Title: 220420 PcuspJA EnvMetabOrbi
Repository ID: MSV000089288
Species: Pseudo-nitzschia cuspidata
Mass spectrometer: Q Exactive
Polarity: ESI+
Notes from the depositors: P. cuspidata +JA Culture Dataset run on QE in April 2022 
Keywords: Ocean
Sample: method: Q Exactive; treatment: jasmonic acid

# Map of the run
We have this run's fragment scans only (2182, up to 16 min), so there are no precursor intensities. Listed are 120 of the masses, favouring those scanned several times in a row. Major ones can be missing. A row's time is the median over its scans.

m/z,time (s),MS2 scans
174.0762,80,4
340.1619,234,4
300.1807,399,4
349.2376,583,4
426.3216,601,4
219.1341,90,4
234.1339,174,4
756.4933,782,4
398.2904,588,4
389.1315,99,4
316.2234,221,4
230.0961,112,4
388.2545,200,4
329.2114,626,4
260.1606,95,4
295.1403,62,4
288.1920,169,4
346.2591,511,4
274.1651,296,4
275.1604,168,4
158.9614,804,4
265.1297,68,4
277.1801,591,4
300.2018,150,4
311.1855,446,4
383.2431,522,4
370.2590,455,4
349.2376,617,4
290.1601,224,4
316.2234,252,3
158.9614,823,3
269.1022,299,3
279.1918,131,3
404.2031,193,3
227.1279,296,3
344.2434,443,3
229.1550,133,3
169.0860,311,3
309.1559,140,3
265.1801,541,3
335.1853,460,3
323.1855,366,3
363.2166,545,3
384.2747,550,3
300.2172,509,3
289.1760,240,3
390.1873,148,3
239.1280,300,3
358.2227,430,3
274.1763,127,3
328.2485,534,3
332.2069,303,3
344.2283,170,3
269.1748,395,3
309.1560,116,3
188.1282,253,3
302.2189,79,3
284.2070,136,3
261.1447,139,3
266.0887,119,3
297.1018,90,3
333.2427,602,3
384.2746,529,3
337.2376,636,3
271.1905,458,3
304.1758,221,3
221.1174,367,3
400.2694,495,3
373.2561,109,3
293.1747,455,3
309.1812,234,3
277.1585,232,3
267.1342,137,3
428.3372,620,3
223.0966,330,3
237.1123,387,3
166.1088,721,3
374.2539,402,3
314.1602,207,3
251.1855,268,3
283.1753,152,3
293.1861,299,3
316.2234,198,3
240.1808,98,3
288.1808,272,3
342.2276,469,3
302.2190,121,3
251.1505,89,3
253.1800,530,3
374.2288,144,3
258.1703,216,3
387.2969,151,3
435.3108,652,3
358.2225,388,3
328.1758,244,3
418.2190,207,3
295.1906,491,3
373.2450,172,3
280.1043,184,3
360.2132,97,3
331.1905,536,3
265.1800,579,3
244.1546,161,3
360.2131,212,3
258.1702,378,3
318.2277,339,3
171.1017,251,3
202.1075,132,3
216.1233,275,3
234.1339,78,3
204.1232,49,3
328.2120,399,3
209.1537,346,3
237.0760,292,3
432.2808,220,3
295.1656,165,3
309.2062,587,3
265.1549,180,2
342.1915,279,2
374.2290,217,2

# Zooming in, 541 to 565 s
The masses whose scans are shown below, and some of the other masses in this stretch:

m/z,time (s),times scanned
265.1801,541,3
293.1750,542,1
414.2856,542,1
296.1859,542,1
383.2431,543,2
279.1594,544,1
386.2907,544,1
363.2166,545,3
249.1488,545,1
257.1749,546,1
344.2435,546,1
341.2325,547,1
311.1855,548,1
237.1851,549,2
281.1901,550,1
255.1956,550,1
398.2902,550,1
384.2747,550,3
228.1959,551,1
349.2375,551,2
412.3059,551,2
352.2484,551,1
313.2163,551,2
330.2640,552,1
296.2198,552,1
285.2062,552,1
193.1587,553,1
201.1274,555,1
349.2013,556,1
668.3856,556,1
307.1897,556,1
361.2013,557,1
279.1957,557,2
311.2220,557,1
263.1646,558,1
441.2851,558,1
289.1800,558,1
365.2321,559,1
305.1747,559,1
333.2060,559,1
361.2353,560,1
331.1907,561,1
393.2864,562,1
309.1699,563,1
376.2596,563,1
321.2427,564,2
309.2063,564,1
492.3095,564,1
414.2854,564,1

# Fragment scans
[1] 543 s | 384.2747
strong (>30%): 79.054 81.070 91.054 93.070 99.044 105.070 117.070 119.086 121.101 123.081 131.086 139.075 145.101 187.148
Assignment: Ion formula C21H38NO5+; adduct and structure open.
Peak formulas, by exact mass: m/z 79.054 C6H7+; m/z 81.070 C6H9+; m/z 91.054 C7H7+; m/z 93.070 C7H9+; m/z 99.044 C5H7O2+; m/z 105.070 C8H9+; m/z 117.070 C9H9+; m/z 119.086 C9H11+; m/z 131.086 C10H11+; m/z 139.075 C8H11O2+; m/z 145.101 C11H13+; m/z 187.148 C14H19+

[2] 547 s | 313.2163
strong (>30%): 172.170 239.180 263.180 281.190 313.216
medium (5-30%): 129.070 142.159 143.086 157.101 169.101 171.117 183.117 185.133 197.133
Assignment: Ion formula C21H29O2+; adduct and structure open.
Peak formulas, by exact mass: m/z 129.070 C10H9+ loss of C11H20O2; m/z 143.086 C11H11+ loss of C10H18O2; m/z 157.101 C12H13+ loss of C9H16O2; m/z 169.101 C13H13+ loss of C8H16O2; m/z 171.117 C13H15+ loss of C8H14O2; m/z 183.117 C14H15+ loss of C7H14O2; m/z 185.133 C14H17+ loss of C7H12O2; m/z 197.133 C15H17+ loss of C6H12O2; m/z 239.180 C18H23+ loss of C3H6O2; m/z 263.180 C20H23+; m/z 281.190 C20H25O+ loss of CH4O; m/z 313.216 C21H29O2+ precursor

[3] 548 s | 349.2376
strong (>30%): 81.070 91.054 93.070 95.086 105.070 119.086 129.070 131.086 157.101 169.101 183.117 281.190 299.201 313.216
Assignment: Ion formula C21H33O4+; adduct and structure open.
Peak formulas, by exact mass: m/z 81.070 C6H9+; m/z 91.054 C7H7+; m/z 93.070 C7H9+; m/z 95.086 C7H11+; m/z 105.070 C8H9+; m/z 119.086 C9H11+; m/z 129.070 C10H9+; m/z 131.086 C10H11+; m/z 157.101 C12H13+ loss of C9H20O4; m/z 169.101 C13H13+; m/z 183.117 C14H15+; m/z 281.190 C20H25O+; m/z 299.201 C20H27O2+; m/z 313.216 C21H29O2+ loss of 2 H2O

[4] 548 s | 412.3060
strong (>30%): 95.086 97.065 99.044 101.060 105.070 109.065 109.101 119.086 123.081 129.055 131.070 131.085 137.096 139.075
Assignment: C23H42NO5+; most likely C23H38O5 as [M+NH4]+. No structure assigned.
Peak formulas, by exact mass: m/z 95.086 C7H11+; m/z 97.065 C6H9O+; m/z 99.044 C5H7O2+; m/z 101.060 C5H9O2+; m/z 105.070 C8H9+; m/z 109.065 C7H9O+; m/z 109.101 C8H13+; m/z 119.086 C9H11+; m/z 129.055 C6H9O3+; m/z 131.070 C6H11O3+; m/z 131.085 C10H11+; m/z 139.075 C8H11O2+

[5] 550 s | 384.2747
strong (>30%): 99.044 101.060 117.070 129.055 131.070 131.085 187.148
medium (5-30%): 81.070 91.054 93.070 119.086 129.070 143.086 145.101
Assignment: Ion formula C21H38NO5+; adduct and structure open.
Peak formulas, by exact mass: m/z 81.070 C6H9+; m/z 91.054 C7H7+; m/z 93.070 C7H9+; m/z 99.044 C5H7O2+; m/z 101.060 C5H9O2+; m/z 117.070 C9H9+; m/z 119.086 C9H11+; m/z 129.055 C6H9O3+; m/z 129.070 C10H9+; m/z 131.070 C6H11O3+; m/z 131.085 C10H11+; m/z 143.086 C11H11+; m/z 145.101 C11H13+; m/z 187.148 C14H19+

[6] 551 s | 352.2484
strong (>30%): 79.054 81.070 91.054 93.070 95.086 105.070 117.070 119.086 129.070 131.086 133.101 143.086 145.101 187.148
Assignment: C20H34NO4+; most likely C20H30O4 as [M+NH4]+. No structure assigned.
Peak formulas, by exact mass: m/z 79.054 C6H7+; m/z 81.070 C6H9+; m/z 91.054 C7H7+; m/z 93.070 C7H9+; m/z 95.086 C7H11+; m/z 105.070 C8H9+; m/z 117.070 C9H9+; m/z 119.086 C9H11+; m/z 129.070 C10H9+; m/z 131.086 C10H11+; m/z 143.086 C11H11+; m/z 145.101 C11H13+; m/z 187.148 C14H19+ loss of C6H15NO4

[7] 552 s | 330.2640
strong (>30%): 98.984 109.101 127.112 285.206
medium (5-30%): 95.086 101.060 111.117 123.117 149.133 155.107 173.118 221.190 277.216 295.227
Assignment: C18H36NO4+; most likely C18H32O4 as [M+NH4]+. No structure assigned.
Peak formulas, by exact mass: m/z 95.086 C7H11+; m/z 101.060 C5H9O2+; m/z 109.101 C8H13+; m/z 111.117 C8H15+; m/z 123.117 C9H15+; m/z 127.112 C8H15O+; m/z 149.133 C11H17+; m/z 155.107 C9H15O2+ loss of C9H21NO2; m/z 173.118 C9H17O3+ loss of C9H19NO; m/z 221.190 C15H25O+; m/z 277.216 C18H29O2+ loss of 2 H2O + NH3; m/z 285.206 C16H29O4+ loss of C2H7N; m/z 295.227 C18H31O3+ loss of H2O + NH3

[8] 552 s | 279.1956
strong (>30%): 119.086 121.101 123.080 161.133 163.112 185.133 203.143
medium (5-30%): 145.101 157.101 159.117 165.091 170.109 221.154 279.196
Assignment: Ion formula C17H27O3+; adduct and structure open.
Peak formulas, by exact mass: m/z 119.086 C9H11+ loss of C8H16O3; m/z 145.101 C11H13+ loss of C6H14O3; m/z 159.117 C12H15+ loss of C5H12O3; m/z 161.133 C12H17+ loss of C5H10O3; m/z 163.112 C11H15O+ loss of C6H12O2; m/z 165.091 C10H13O2+ loss of C7H14O; m/z 185.133 C14H17+; m/z 203.143 C14H19O+ loss of C3H8O2; m/z 221.154 C14H21O2+ loss of C3H6O; m/z 279.196 C17H27O3+ precursor

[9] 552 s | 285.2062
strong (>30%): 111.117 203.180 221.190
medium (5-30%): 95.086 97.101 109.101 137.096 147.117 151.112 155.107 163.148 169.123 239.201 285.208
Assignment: Ion formula C16H29O4+; adduct and structure open.
Peak formulas, by exact mass: m/z 95.086 C7H11+ loss of C9H18O4; m/z 97.101 C7H13+ loss of C9H16O4; m/z 109.101 C8H13+ loss of C8H16O4; m/z 111.117 C8H15+ loss of C8H14O4; m/z 147.117 C11H15+; m/z 151.112 C10H15O+ loss of C6H14O3; m/z 155.107 C9H15O2+ loss of C7H14O2; m/z 163.148 C12H19+ loss of C4H10O4; m/z 169.123 C10H17O2+ loss of C6H12O2; m/z 203.180 C15H23+; m/z 221.190 C15H25O+ loss of CH2O2 + H2O; m/z 239.201 C15H27O2+ loss of CH2O2; m/z 285.208 C16H29O4+ precursor

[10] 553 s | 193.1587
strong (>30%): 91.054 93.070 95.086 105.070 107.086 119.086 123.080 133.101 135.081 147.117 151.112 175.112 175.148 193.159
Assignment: Ion formula C13H21O+; adduct and structure open. Possibly formed in the source.
Peak formulas, by exact mass: m/z 91.054 C7H7+ loss of C6H14O; m/z 93.070 C7H9+ loss of C6H12O; m/z 95.086 C7H11+ loss of C6H10O; m/z 105.070 C8H9+ loss of C5H12O; m/z 107.086 C8H11+ loss of C5H10O; m/z 119.086 C9H11+ loss of C4H10O; m/z 135.081 C9H11O+ loss of C4H10; m/z 147.117 C11H15+ loss of C2H6O; m/z 151.112 C10H15O+ loss of C3H6; m/z 175.148 C13H19+ loss of H2O; m/z 193.159 C13H21O+ precursor

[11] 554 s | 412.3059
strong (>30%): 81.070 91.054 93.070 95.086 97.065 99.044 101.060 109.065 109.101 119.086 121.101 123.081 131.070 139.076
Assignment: Ion formula C23H42NO5+; adduct and structure open.
Peak formulas, by exact mass: m/z 81.070 C6H9+; m/z 91.054 C7H7+; m/z 93.070 C7H9+; m/z 95.086 C7H11+; m/z 97.065 C6H9O+; m/z 99.044 C5H7O2+; m/z 101.060 C5H9O2+; m/z 109.065 C7H9O+; m/z 109.101 C8H13+; m/z 119.086 C9H11+; m/z 131.070 C6H11O3+; m/z 139.076 C8H11O2+

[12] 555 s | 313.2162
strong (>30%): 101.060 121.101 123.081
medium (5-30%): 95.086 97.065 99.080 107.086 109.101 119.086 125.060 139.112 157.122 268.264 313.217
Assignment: Ion formula C21H29O2+; adduct and structure open.
Peak formulas, by exact mass: m/z 95.086 C7H11+; m/z 97.065 C6H9O+; m/z 99.080 C6H11O+; m/z 101.060 C5H9O2+; m/z 107.086 C8H11+; m/z 109.101 C8H13+; m/z 119.086 C9H11+ loss of C12H18O2; m/z 125.060 C7H9O2+ loss of C14H20; m/z 139.112 C9H15O+ loss of C12H14O; m/z 157.122 C9H17O2+ loss of C12H12; m/z 313.217 C21H29O2+ precursor

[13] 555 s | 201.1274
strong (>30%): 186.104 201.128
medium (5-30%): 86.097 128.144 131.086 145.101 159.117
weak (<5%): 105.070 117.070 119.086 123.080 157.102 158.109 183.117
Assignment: Mass differences fit C2H2O to 159.117. By mass alone: 159.117 C12H15+, 157.102 C12H13+, 145.101 C11H13+, 131.086 C10H11+, 128.144 C8H18N+, 119.086 C9H11+. Formula: undetermined. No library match.

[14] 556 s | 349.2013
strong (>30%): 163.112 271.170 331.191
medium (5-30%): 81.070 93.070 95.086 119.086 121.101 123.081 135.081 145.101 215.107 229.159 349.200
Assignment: Ion formula C20H29O5+; adduct and structure open.
Peak formulas, by exact mass: m/z 81.070 C6H9+; m/z 93.070 C7H9+; m/z 95.086 C7H11+; m/z 119.086 C9H11+; m/z 135.081 C9H11O+; m/z 145.101 C11H13+; m/z 163.112 C11H15O+ loss of C9H14O4; m/z 215.107 C14H15O2+ loss of C6H14O3; m/z 229.159 C16H21O+ loss of C4H8O4; m/z 271.170 C18H23O2+ loss of C2H6O3; m/z 331.191 C20H27O4+ loss of H2O; m/z 349.200 C20H29O5+ precursor

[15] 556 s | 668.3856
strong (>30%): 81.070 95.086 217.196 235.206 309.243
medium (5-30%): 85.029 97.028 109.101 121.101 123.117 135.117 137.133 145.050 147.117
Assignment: Best ion formula, uncertain: C31H58NO14+.
Peak formulas, by exact mass: m/z 81.070 C6H9+; m/z 85.029 C4H5O2+; m/z 95.086 C7H11+; m/z 97.028 C5H5O2+; m/z 109.101 C8H13+; m/z 123.117 C9H15+; m/z 135.117 C10H15+; m/z 137.133 C10H17+; m/z 145.050 C6H9O4+; m/z 147.117 C11H15+; m/z 217.196 C16H25+; m/z 235.206 C16H27O+; m/z 309.243 C19H33O3+

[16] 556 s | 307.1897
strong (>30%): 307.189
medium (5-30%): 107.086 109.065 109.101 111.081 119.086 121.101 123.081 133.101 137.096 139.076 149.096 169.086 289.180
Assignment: Mass differences fit H2O to 289.180. Candidate ion formulas, none certain: C18H27O4+, score 0.86. Assuming C18H27O4+: peaks explained: 289.180 C18H25O3+, 169.086 C9H13O3+, 149.096 C10H13O+, 139.076 C8H11O2+, 119.086 C9H11+, 111.081 C7H11O+, 109.101 C8H13+, 109.065 C7H9O+, 107.086 C8H11+. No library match. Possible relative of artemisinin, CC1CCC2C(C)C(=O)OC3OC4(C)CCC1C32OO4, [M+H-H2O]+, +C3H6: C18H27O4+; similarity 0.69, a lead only.

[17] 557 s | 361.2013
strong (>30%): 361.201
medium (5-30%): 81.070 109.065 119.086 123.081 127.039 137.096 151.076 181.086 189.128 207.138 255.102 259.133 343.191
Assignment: Ion formula C21H29O5+; adduct and structure open.
Peak formulas, by exact mass: m/z 81.070 C6H9+; m/z 109.065 C7H9O+; m/z 119.086 C9H11+; m/z 127.039 C6H7O3+; m/z 151.076 C9H11O2+; m/z 181.086 C10H13O3+ loss of C11H16O2; m/z 189.128 C13H17O+ loss of C8H12O4; m/z 207.138 C13H19O2+ loss of C8H10O3; m/z 259.133 C16H19O3+ loss of C5H10O2; m/z 343.191 C21H27O4+ loss of H2O; m/z 361.201 C21H29O5+ precursor

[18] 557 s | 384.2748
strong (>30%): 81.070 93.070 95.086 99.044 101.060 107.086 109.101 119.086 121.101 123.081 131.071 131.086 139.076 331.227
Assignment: Ion formula C21H38NO5+; adduct and structure open.
Peak formulas, by exact mass: m/z 81.070 C6H9+; m/z 93.070 C7H9+; m/z 95.086 C7H11+; m/z 99.044 C5H7O2+; m/z 101.060 C5H9O2+; m/z 107.086 C8H11+; m/z 109.101 C8H13+; m/z 119.086 C9H11+; m/z 131.071 C6H11O3+; m/z 131.086 C10H11+; m/z 139.076 C8H11O2+; m/z 331.227 C21H31O3+ loss of 2 H2O + NH3

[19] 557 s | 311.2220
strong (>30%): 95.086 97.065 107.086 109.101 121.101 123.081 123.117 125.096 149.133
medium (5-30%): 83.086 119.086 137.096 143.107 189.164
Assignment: Ion formula C18H31O4+; adduct and structure open.
Peak formulas, by exact mass: m/z 83.086 C6H11+; m/z 95.086 C7H11+; m/z 97.065 C6H9O+; m/z 107.086 C8H11+; m/z 109.101 C8H13+; m/z 119.086 C9H11+ loss of C9H20O4; m/z 123.117 C9H15+ loss of C9H16O4; m/z 125.096 C8H13O+ loss of C10H18O3; m/z 143.107 C8H15O2+ loss of C10H16O2; m/z 149.133 C11H17+ loss of C7H14O4; m/z 189.164 C14H21+ loss of C4H10O4

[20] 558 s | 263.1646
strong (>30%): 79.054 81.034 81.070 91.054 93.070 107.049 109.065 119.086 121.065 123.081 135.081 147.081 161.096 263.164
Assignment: Ion formula C16H23O3+; adduct and structure open.
Peak formulas, by exact mass: m/z 79.054 C6H7+ loss of C10H16O3; m/z 81.034 C5H5O+ loss of C11H18O2; m/z 81.070 C6H9+ loss of C10H14O3; m/z 91.054 C7H7+ loss of C9H16O3; m/z 93.070 C7H9+ loss of C9H14O3; m/z 107.049 C7H7O+ loss of C9H16O2; m/z 109.065 C7H9O+ loss of C9H14O2; m/z 119.086 C9H11+ loss of C7H12O3; m/z 121.065 C8H9O+ loss of C8H14O2; m/z 135.081 C9H11O+ loss of C7H12O2; m/z 147.081 C10H11O+ loss of C6H12O2; m/z 161.096 C11H13O+ loss of C5H10O2; m/z 263.164 C16H23O3+ precursor

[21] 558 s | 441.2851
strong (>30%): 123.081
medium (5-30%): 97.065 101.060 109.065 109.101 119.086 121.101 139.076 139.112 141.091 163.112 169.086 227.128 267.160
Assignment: C24H41O7+; most likely C24H40O7 as [M+H]+. No structure assigned.
Peak formulas, by exact mass: m/z 97.065 C6H9O+; m/z 101.060 C5H9O2+; m/z 109.065 C7H9O+; m/z 109.101 C8H13+; m/z 119.086 C9H11+; m/z 139.076 C8H11O2+; m/z 139.112 C9H15O+; m/z 141.091 C8H13O2+; m/z 163.112 C11H15O+; m/z 169.086 C9H13O3+; m/z 227.128 C12H19O4+; m/z 267.160 C15H23O4+ loss of C9H18O3

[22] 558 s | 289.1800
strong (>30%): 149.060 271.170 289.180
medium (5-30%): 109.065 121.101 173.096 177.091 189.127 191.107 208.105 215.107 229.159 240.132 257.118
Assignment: Ion formula C18H25O3+; adduct and structure open.
Peak formulas, by exact mass: m/z 109.065 C7H9O+ loss of C11H16O2; m/z 149.060 C9H9O2+ loss of C9H16O; m/z 173.096 C12H13O+ loss of C6H12O2; m/z 177.091 C11H13O2+ loss of C7H12O; m/z 189.127 C13H17O+ loss of C5H8O2; m/z 191.107 C12H15O2+ loss of C6H10O; m/z 215.107 C14H15O2+ loss of C4H10O; m/z 229.159 C16H21O+ loss of C2H4O2; m/z 271.170 C18H23O2+ loss of H2O; m/z 289.180 C18H25O3+ precursor

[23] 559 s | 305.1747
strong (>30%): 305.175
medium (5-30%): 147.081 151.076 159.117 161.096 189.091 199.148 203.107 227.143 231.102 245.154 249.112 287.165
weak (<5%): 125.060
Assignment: Ion formula C18H25O4+; adduct and structure open.
Peak formulas, by exact mass: m/z 125.060 C7H9O2+ loss of C11H16O2; m/z 147.081 C10H11O+ loss of C8H14O3; m/z 151.076 C9H11O2+ loss of C9H14O2; m/z 159.117 C12H15+ loss of C6H10O4; m/z 161.096 C11H13O+ loss of C7H12O3; m/z 189.091 C12H13O2+ loss of C6H12O2; m/z 199.148 C15H19+ loss of C3H6O4; m/z 203.107 C13H15O2+ loss of C5H10O2; m/z 227.143 C16H19O+ loss of C2H6O3; m/z 231.102 C14H15O3+ loss of C4H10O; m/z 245.154 C16H21O2+ loss of C2H4O2; m/z 249.112 C14H17O4+ loss of C4H8; m/z 287.165 C18H23O3+ loss of H2O; m/z 305.175 C18H25O4+ precursor

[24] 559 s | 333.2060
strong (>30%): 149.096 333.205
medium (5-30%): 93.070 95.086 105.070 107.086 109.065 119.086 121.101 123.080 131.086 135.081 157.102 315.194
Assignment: Ion formula C20H29O4+; adduct and structure open.
Peak formulas, by exact mass: m/z 93.070 C7H9+; m/z 95.086 C7H11+; m/z 105.070 C8H9+; m/z 107.086 C8H11+; m/z 109.065 C7H9O+; m/z 119.086 C9H11+; m/z 131.086 C10H11+; m/z 135.081 C9H11O+ loss of C11H18O3; m/z 149.096 C10H13O+ loss of C10H16O3; m/z 157.102 C12H13+ loss of C8H16O4; m/z 333.205 C20H29O4+ precursor

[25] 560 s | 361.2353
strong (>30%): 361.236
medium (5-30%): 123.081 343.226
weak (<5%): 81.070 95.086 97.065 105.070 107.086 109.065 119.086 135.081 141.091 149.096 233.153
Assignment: Best ion formula, uncertain: C20H34NaO4+.
Peak formulas, by exact mass: m/z 81.070 C6H9+; m/z 95.086 C7H11+; m/z 97.065 C6H9O+; m/z 105.070 C8H9+; m/z 107.086 C8H11+; m/z 109.065 C7H9O+; m/z 119.086 C9H11+; m/z 135.081 C9H11O+; m/z 141.091 C8H13O2+; m/z 149.096 C10H13O+; m/z 233.153 C15H21O2+; m/z 343.226 C20H32NaO3+ loss of H2O; m/z 361.236 C20H34NaO4+ precursor

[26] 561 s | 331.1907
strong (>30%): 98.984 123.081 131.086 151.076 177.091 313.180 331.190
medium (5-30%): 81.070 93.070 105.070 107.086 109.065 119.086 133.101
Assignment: Ion formula C20H27O4+; adduct and structure open.
Peak formulas, by exact mass: m/z 81.070 C6H9+; m/z 93.070 C7H9+; m/z 105.070 C8H9+; m/z 107.086 C8H11+; m/z 109.065 C7H9O+; m/z 119.086 C9H11+; m/z 131.086 C10H11+; m/z 151.076 C9H11O2+ loss of C11H16O2; m/z 177.091 C11H13O2+ loss of C9H14O2; m/z 313.180 C20H25O3+ loss of H2O; m/z 331.190 C20H27O4+ precursor

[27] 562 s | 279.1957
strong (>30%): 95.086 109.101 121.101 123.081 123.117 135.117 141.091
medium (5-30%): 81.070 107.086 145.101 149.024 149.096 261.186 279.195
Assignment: Ion formula C17H27O3+; adduct and structure open.
Peak formulas, by exact mass: m/z 81.070 C6H9+ loss of C11H18O3; m/z 95.086 C7H11+ loss of C10H16O3; m/z 107.086 C8H11+ loss of C9H16O3; m/z 109.101 C8H13+ loss of C9H14O3; m/z 123.117 C9H15+ loss of C8H12O3; m/z 135.117 C10H15+ loss of C7H12O3; m/z 141.091 C8H13O2+ loss of C9H14O; m/z 145.101 C11H13+ loss of C6H14O3; m/z 149.096 C10H13O+ loss of C7H14O2; m/z 261.186 C17H25O2+ loss of H2O; m/z 279.195 C17H27O3+ precursor

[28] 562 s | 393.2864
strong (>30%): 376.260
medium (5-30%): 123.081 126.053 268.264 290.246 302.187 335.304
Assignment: Formula C21H36N4O3 ([M+H]+), rings plus double bonds: 6. No structure assigned.
Peak formulas, by exact mass: m/z 268.264 C17H34NO+ loss of C4H3N3O2; m/z 290.246 C17H30N4+•; m/z 376.260 C21H34N3O3+ loss of NH3

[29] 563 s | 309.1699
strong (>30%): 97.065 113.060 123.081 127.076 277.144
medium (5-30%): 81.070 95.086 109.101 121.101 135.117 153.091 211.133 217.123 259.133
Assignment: Best ion formula, uncertain: C17H25O5+.
Peak formulas, by exact mass: m/z 81.070 C6H9+; m/z 95.086 C7H11+; m/z 97.065 C6H9O+; m/z 109.101 C8H13+; m/z 113.060 C6H9O2+ loss of C11H16O3; m/z 127.076 C7H11O2+ loss of C10H14O3; m/z 135.117 C10H15+ loss of C7H10O5; m/z 153.091 C9H13O2+ loss of C8H12O3; m/z 211.133 C12H19O3+ loss of C5H6O2; m/z 217.123 C14H17O2+ loss of C3H8O3; m/z 259.133 C16H19O3+; m/z 277.144 C16H21O4+ loss of CH4O

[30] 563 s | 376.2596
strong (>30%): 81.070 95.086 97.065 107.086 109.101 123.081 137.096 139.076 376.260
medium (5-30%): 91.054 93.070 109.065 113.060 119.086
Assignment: Comes out with scan 28, and the two masses fit one molecule, C21H36N4O3, as [M+H]+ there and [M+H-NH3]+ here. From this scan alone: By mass alone: 139.076 C8H11O2+, 119.086 C9H11+, 113.060 C6H9O2+, 109.101 C8H13+, 109.065 C7H9O+, 107.086 C8H11+, 97.065 C6H9O+, 95.086 C7H11+, 93.070 C7H9+, 91.054 C7H7+, 81.070 C6H9+. Possible markers: 91.054 (benzyl or tropylium). Formula: undetermined. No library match.

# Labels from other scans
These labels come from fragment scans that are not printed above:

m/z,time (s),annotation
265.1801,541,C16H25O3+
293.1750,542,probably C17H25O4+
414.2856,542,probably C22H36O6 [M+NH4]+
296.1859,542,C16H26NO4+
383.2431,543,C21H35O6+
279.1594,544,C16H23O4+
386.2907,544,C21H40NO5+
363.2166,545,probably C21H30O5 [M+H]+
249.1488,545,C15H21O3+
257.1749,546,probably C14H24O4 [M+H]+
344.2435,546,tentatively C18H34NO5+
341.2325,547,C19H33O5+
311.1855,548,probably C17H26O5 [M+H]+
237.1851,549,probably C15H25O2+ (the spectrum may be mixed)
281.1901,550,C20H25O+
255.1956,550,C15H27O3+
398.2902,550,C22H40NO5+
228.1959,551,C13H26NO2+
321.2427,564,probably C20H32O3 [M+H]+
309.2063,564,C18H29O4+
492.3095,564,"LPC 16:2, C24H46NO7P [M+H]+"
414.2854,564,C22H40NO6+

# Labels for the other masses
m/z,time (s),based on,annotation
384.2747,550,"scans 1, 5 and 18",C21H38NO5+
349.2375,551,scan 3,C21H33O4+
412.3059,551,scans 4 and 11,probably C23H38O5 [M+NH4]+
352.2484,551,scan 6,probably C20H30O4 [M+NH4]+
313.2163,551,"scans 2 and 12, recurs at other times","C21H29O2+ (perhaps background, or a peak's tail)"
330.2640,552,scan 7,probably C18H32O4 [M+NH4]+
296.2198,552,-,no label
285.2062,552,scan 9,C16H29O4+
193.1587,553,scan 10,C13H21O+
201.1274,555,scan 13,no label
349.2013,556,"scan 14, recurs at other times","C20H29O5+ (perhaps background, or a peak's tail)"
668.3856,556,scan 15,tentatively C31H58NO14+
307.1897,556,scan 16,no label
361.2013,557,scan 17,C21H29O5+
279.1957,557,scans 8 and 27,C17H27O3+
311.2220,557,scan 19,C18H31O4+
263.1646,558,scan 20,C16H23O3+
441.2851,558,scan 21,probably C24H40O7 [M+H]+
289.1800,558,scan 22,C18H25O3+
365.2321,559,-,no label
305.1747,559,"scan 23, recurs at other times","C18H25O4+ (perhaps background, or a peak's tail)"
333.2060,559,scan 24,C20H29O4+
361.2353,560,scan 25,tentatively C20H34NaO4+
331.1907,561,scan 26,C20H27O4+
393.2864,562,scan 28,probably C21H36N4O3 [M+H]+
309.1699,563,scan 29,tentatively C17H25O5+
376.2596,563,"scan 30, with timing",probably [M+H-NH3]+ of the molecule that gives 393.2864 (C21H36N4O3)

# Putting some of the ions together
- At 562 s, 2 masses probably come from one molecule, C21H36N4O3: 393.2864 [M+H]+ and 376.2596 [M+H-NH3]+.